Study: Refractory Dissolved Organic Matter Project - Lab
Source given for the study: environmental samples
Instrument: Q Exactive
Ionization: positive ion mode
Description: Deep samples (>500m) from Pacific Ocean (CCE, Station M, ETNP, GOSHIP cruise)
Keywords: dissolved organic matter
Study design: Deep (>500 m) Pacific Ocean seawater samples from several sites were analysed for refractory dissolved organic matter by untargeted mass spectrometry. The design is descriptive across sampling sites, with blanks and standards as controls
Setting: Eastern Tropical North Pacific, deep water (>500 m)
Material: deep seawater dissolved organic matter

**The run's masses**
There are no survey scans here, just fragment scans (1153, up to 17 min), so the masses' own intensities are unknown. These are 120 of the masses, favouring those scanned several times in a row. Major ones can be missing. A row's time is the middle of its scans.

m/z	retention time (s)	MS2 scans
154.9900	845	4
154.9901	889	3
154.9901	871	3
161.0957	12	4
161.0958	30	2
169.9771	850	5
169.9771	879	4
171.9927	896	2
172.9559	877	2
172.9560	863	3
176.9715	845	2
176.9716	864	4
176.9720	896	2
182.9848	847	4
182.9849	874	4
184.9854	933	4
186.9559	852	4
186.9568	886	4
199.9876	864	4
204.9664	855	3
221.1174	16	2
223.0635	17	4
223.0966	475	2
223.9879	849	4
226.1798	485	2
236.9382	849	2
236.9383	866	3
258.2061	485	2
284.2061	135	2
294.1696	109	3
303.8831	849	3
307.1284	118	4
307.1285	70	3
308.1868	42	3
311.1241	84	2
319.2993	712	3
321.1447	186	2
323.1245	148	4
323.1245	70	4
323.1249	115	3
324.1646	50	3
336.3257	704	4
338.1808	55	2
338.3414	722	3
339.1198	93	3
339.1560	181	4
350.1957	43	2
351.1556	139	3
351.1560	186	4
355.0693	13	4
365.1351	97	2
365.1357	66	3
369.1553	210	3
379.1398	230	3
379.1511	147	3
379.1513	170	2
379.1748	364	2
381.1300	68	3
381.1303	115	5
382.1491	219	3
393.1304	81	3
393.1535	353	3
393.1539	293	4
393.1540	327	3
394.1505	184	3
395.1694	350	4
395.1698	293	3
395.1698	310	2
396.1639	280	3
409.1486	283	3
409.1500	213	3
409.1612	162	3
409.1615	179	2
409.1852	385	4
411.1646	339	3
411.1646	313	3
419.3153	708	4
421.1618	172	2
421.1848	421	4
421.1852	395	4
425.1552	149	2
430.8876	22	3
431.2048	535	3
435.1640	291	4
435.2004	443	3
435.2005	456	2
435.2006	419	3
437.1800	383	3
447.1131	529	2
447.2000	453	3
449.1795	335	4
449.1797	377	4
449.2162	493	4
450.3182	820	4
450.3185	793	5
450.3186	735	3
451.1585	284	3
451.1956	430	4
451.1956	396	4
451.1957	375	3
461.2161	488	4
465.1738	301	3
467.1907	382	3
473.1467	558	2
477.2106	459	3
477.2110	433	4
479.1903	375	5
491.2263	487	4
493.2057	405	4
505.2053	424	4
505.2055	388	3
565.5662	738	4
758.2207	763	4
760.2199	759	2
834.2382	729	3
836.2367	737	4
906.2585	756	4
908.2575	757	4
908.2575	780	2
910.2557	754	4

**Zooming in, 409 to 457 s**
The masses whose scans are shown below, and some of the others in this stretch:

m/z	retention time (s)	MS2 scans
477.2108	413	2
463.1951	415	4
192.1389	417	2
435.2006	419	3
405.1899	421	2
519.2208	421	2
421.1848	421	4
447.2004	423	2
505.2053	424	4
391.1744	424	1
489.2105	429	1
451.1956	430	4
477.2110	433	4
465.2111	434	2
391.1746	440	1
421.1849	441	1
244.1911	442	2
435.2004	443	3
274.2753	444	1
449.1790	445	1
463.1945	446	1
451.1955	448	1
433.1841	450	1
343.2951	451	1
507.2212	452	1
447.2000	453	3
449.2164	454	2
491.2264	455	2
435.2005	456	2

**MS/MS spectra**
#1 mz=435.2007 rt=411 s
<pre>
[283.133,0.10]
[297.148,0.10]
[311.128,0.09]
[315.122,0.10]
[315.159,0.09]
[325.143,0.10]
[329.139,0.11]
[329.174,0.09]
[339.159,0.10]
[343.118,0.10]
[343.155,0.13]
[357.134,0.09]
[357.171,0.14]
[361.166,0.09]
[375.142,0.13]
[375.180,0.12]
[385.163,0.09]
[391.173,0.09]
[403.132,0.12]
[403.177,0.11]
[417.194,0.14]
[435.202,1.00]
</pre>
Ion C23H31O8+, likely [M+H]+ of C23H30O8; structure open.
Peaks:
- 435.202 C23H31O8+ (precursor)
- 391.173 C21H27O7+ (loss of C2H4O)
- 385.163 C22H25O6+
- 375.180 C21H27O6+ (loss of C2H4O2)
- 375.142 C20H23O7+ (loss of C3H8O)
- 339.159 C21H23O4+
- 329.174 C20H25O4+ (loss of C3H6O4)
- 325.143 C20H21O4+
- 315.159 C19H23O4+ (loss of C4H8O4)
- 315.122 C18H19O5+ (loss of C5H12O3)
- 297.148 C19H21O3+ (loss of C4H10O5)
- 283.133 C18H19O3+ (loss of C5H12O5)

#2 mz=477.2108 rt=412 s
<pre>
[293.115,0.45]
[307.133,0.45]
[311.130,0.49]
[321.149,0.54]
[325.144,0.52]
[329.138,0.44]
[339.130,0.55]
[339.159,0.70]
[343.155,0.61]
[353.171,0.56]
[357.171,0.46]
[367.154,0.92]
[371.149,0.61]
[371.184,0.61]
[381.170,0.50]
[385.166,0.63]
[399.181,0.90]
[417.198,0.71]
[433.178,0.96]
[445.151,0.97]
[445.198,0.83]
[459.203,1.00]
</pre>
Ion formula probably C25H33O9+. A better scan would help confirm this.

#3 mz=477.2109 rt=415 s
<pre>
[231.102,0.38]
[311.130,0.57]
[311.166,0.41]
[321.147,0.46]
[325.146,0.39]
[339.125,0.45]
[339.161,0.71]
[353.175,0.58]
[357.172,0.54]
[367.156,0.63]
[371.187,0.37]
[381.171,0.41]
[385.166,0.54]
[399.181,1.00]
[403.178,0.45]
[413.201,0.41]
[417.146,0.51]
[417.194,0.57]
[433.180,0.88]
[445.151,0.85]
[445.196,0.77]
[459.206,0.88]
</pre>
Composition C25H33O9+; not identified further. A better scan would help confirm this.

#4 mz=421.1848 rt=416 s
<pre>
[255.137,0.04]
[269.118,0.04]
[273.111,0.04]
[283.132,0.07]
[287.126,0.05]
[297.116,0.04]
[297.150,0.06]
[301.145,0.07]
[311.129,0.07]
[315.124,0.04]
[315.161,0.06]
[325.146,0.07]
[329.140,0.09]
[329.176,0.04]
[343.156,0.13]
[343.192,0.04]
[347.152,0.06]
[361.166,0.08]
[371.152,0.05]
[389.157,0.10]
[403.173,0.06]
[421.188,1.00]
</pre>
Precursor loses H2O to 403.173, CH4O to 389.157.

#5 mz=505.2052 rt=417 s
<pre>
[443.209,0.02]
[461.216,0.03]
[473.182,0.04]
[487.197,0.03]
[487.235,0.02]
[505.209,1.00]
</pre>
Ion formula probably C26H33O10+. A better scan would help confirm this.

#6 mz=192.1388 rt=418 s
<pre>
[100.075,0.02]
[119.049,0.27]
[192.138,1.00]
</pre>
Composition C12H18NO+; not identified further. Likely class: Benzene and substituted derivatives.
Peaks:
- 192.138 C12H18NO+ (precursor)
- 119.049 C8H7O+ (loss of C4H11N)
- 100.075 C5H10NO+ (loss of C7H8)

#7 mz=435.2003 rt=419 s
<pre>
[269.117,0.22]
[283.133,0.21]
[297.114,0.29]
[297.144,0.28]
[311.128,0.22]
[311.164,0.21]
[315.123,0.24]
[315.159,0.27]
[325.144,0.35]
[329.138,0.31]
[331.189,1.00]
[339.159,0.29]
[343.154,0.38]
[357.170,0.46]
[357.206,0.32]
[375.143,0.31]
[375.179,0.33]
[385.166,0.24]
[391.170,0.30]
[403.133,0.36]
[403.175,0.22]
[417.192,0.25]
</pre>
Composition C23H31O8+; not identified further. A better scan would help confirm this.

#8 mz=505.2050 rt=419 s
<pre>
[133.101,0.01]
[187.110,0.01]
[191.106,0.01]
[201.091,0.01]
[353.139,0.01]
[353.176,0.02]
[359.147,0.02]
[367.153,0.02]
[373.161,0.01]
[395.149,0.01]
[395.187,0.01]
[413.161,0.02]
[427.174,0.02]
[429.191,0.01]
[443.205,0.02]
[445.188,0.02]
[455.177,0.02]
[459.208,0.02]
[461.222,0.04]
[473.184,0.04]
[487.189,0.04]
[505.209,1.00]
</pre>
Precursor loses C5H8O4 to 373.161, C6H10O4 to 359.147. Small ions: 133.101 C10H13+.

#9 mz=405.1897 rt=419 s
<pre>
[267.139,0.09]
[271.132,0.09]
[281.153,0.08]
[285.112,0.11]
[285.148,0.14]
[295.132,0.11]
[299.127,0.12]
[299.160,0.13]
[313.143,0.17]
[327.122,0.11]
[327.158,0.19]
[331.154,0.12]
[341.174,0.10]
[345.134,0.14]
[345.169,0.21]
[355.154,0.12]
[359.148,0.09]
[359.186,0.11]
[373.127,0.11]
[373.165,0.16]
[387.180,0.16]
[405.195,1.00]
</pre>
Tentative formulas, best first: C23H25N4O3+, score 0.10. Precursor loses C2H6O to 359.148, CH2O2 + H2O to 341.174.

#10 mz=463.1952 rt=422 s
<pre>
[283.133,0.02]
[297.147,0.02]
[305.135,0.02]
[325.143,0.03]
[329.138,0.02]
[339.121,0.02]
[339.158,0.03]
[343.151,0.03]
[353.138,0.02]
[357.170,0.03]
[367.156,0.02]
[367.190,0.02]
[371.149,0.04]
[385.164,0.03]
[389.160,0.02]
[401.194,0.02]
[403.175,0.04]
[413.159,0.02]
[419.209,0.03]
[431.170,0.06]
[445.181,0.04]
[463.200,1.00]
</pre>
Precursor loses C6H12O6 to 283.133.

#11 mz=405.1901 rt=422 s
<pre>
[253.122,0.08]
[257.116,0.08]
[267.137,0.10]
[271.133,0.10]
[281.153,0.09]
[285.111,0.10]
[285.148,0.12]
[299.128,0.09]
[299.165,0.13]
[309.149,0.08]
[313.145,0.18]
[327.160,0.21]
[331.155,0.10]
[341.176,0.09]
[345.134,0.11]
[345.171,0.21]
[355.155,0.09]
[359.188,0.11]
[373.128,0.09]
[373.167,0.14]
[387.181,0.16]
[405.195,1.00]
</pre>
Tentative formulas, best first: C23H25N4O3+, score 0.14.

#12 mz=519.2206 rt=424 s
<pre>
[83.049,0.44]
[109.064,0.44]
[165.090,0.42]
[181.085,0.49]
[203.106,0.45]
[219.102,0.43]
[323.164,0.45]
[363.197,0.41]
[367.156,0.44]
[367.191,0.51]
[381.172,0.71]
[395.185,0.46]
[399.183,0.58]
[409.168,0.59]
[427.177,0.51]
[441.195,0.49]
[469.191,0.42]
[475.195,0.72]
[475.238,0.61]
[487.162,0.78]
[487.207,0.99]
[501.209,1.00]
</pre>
Ion formula probably C27H35O10+. A better scan would help confirm this.

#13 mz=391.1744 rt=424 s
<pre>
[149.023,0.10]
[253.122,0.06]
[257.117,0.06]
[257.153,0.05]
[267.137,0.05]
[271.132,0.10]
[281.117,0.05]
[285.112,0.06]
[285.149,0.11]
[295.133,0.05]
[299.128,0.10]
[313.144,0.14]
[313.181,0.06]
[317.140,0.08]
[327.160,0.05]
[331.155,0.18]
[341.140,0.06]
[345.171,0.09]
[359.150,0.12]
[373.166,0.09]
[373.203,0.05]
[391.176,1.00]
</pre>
Composition C21H27O7+; not identified further. A better scan would help confirm this.

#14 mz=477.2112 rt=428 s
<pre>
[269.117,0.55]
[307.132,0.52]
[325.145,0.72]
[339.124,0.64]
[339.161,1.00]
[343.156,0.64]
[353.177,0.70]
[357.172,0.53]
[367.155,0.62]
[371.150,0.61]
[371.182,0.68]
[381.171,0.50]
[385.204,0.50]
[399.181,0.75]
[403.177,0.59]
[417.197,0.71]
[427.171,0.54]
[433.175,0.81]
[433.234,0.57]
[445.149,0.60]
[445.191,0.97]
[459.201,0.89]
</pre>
Composition C25H33O9+; not identified further. A better scan would help confirm this.

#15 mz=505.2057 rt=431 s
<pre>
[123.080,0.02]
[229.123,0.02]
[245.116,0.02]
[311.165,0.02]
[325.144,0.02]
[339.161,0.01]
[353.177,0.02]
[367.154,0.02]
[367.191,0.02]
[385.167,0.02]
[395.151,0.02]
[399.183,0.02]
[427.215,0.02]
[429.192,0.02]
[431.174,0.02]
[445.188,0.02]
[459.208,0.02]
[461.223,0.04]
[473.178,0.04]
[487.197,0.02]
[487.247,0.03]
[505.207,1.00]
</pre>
Ion formula probably C26H33O10+. A better scan would help confirm this.

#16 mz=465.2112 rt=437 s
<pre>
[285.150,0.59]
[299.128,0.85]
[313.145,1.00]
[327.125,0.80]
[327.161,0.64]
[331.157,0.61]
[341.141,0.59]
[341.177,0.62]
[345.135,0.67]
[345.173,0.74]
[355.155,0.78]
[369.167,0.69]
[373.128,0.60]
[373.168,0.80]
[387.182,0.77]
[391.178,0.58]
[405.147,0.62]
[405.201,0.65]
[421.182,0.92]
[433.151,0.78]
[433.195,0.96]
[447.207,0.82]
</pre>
Composition C24H33O9+; not identified further. A better scan would help confirm this.

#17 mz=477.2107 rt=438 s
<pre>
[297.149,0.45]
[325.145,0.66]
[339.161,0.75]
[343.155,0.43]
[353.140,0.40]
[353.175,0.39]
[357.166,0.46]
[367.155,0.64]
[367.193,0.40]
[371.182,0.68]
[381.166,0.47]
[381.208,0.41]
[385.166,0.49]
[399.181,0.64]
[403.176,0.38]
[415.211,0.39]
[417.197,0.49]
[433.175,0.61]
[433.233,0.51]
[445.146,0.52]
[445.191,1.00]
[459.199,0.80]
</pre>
Composition C25H33O9+; not identified further. A better scan would help confirm this.

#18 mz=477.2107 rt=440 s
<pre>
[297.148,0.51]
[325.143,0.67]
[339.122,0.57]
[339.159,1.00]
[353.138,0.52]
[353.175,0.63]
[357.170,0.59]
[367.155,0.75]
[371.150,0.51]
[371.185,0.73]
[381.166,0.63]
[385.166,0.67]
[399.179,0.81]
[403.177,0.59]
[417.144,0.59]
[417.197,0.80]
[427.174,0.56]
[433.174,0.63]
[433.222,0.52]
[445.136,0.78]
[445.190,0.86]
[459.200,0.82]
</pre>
Composition C25H33O9+; not identified further.
Peaks:
- 459.200 C25H31O8+ (loss of H2O)
- 433.222 C24H33O7+ (loss of CO2)
- 427.174 C24H27O7+
- 399.179 C23H27O6+ (loss of C2H6O3)
- 371.185 C22H27O5+ (loss of C3H6O4)
- 353.175 C22H25O4+ (loss of C3H8O5)
- 325.143 C20H21O4+ (loss of C5H12O5)
- 297.148 C19H21O3+ (loss of C6H12O6)

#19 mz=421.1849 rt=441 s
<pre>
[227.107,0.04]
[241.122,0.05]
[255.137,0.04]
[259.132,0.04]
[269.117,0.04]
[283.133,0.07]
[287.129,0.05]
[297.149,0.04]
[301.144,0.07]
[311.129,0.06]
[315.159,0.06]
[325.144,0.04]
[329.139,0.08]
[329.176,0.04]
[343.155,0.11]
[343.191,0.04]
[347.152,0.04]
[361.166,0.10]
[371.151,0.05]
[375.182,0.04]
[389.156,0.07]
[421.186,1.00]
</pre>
Composition C22H29O8+; not identified further. A better scan would help confirm this.

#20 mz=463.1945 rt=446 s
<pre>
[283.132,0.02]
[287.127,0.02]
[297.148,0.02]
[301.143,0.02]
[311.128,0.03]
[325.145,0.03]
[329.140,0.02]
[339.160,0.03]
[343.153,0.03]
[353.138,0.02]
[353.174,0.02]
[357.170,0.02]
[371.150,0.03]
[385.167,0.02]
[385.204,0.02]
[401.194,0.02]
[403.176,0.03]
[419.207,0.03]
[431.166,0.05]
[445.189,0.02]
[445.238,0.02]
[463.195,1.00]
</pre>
Composition C24H31O9+; not identified further.

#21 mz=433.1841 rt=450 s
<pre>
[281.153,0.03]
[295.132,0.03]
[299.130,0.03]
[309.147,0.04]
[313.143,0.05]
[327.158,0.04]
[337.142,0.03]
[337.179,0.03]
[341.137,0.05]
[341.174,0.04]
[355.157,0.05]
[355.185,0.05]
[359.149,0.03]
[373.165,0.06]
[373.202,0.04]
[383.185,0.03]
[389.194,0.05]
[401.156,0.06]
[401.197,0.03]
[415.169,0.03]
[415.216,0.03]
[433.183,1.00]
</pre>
Ion formula probably C23H29O8+. A better scan would help confirm this.
Peaks:
- 433.183 C23H29O8+ (precursor)
- 389.194 C22H29O6+ (loss of CO2)
- 341.174 C21H25O4+ (loss of C2H4O4)
- 341.137 C20H21O5+ (loss of C3H8O3)
- 337.179 C22H25O3+ (loss of CH4O5)
- 337.142 C21H21O4+
- 327.158 C20H23O4+ (loss of C3H6O4)
- 313.143 C19H21O4+ (loss of C4H8O4)
- 309.147 C20H21O3+ (loss of C3H8O5)
- 295.132 C19H19O3+ (loss of C4H10O5)
- 281.153 C19H21O2+ (loss of C4H8O6)

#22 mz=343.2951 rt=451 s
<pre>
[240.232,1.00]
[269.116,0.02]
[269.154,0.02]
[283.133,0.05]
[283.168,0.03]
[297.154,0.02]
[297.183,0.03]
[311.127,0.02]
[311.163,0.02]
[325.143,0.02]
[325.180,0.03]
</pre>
Composition C19H39N2O3+; not identified further. Likely class: Carboxylic acids and derivatives. A better scan would help confirm this.
Peaks:
- 240.232 C15H30NO+ (loss of C4H9NO2)

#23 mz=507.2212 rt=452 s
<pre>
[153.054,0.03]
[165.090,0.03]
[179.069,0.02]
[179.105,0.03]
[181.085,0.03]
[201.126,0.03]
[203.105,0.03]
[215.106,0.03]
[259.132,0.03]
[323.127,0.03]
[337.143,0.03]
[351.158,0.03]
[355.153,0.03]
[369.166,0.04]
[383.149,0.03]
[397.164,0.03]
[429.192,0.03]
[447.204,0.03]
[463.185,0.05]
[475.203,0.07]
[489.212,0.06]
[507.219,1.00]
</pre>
Ion formula probably C26H35O10+. A better scan would help confirm this.

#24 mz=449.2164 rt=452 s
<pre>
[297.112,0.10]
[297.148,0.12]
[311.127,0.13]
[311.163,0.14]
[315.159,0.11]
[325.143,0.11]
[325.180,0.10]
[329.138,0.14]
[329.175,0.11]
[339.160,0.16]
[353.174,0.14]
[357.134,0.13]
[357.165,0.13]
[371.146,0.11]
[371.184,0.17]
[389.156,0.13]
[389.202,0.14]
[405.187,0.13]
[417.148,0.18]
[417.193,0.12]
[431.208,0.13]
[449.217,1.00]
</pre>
Ion C24H33O8+, likely [M+H]+ of C24H32O8; structure open.

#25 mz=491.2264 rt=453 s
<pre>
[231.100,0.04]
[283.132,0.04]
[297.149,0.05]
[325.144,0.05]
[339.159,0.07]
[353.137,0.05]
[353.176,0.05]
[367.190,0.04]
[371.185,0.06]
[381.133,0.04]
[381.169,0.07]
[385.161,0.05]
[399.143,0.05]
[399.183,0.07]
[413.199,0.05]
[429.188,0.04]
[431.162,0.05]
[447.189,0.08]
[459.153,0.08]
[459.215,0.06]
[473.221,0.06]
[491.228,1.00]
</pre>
Ion formula probably C26H35O9+.

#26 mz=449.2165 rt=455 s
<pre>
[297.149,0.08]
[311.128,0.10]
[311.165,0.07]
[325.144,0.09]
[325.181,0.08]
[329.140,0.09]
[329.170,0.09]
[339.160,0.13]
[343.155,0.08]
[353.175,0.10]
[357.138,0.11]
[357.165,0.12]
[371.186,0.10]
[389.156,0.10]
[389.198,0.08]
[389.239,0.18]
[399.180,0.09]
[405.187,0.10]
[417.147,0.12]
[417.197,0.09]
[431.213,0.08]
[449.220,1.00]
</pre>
Composition C24H33O8+; not identified further. A better scan would help confirm this.

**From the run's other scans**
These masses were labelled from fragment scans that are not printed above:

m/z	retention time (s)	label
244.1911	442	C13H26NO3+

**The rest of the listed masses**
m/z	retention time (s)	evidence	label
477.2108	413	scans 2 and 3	tentatively C25H33O9+
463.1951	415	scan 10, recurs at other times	unassigned (perhaps background, or a peak's tail)
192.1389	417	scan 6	C12H18NO+
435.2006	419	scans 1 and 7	probably C23H30O8 [M+H]+
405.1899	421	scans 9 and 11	unassigned
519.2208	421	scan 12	tentatively C27H35O10+
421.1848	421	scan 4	unassigned
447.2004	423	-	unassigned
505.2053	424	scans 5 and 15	tentatively C26H33O10+
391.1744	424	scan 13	probably C21H27O7+
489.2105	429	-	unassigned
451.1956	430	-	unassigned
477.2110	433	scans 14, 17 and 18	probably C25H33O9+
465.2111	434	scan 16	probably C24H33O9+
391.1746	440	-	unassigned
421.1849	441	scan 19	probably C22H29O8+
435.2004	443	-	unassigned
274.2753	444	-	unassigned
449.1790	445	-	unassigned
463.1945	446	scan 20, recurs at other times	probably C24H31O9+ (perhaps background, or a peak's tail)
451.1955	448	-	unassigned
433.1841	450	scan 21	tentatively C23H29O8+
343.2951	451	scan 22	probably C19H39N2O3+
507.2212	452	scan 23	tentatively C26H35O10+
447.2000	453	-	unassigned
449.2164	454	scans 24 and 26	probably C24H32O8 [M+H]+
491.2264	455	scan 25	tentatively C26H35O9+
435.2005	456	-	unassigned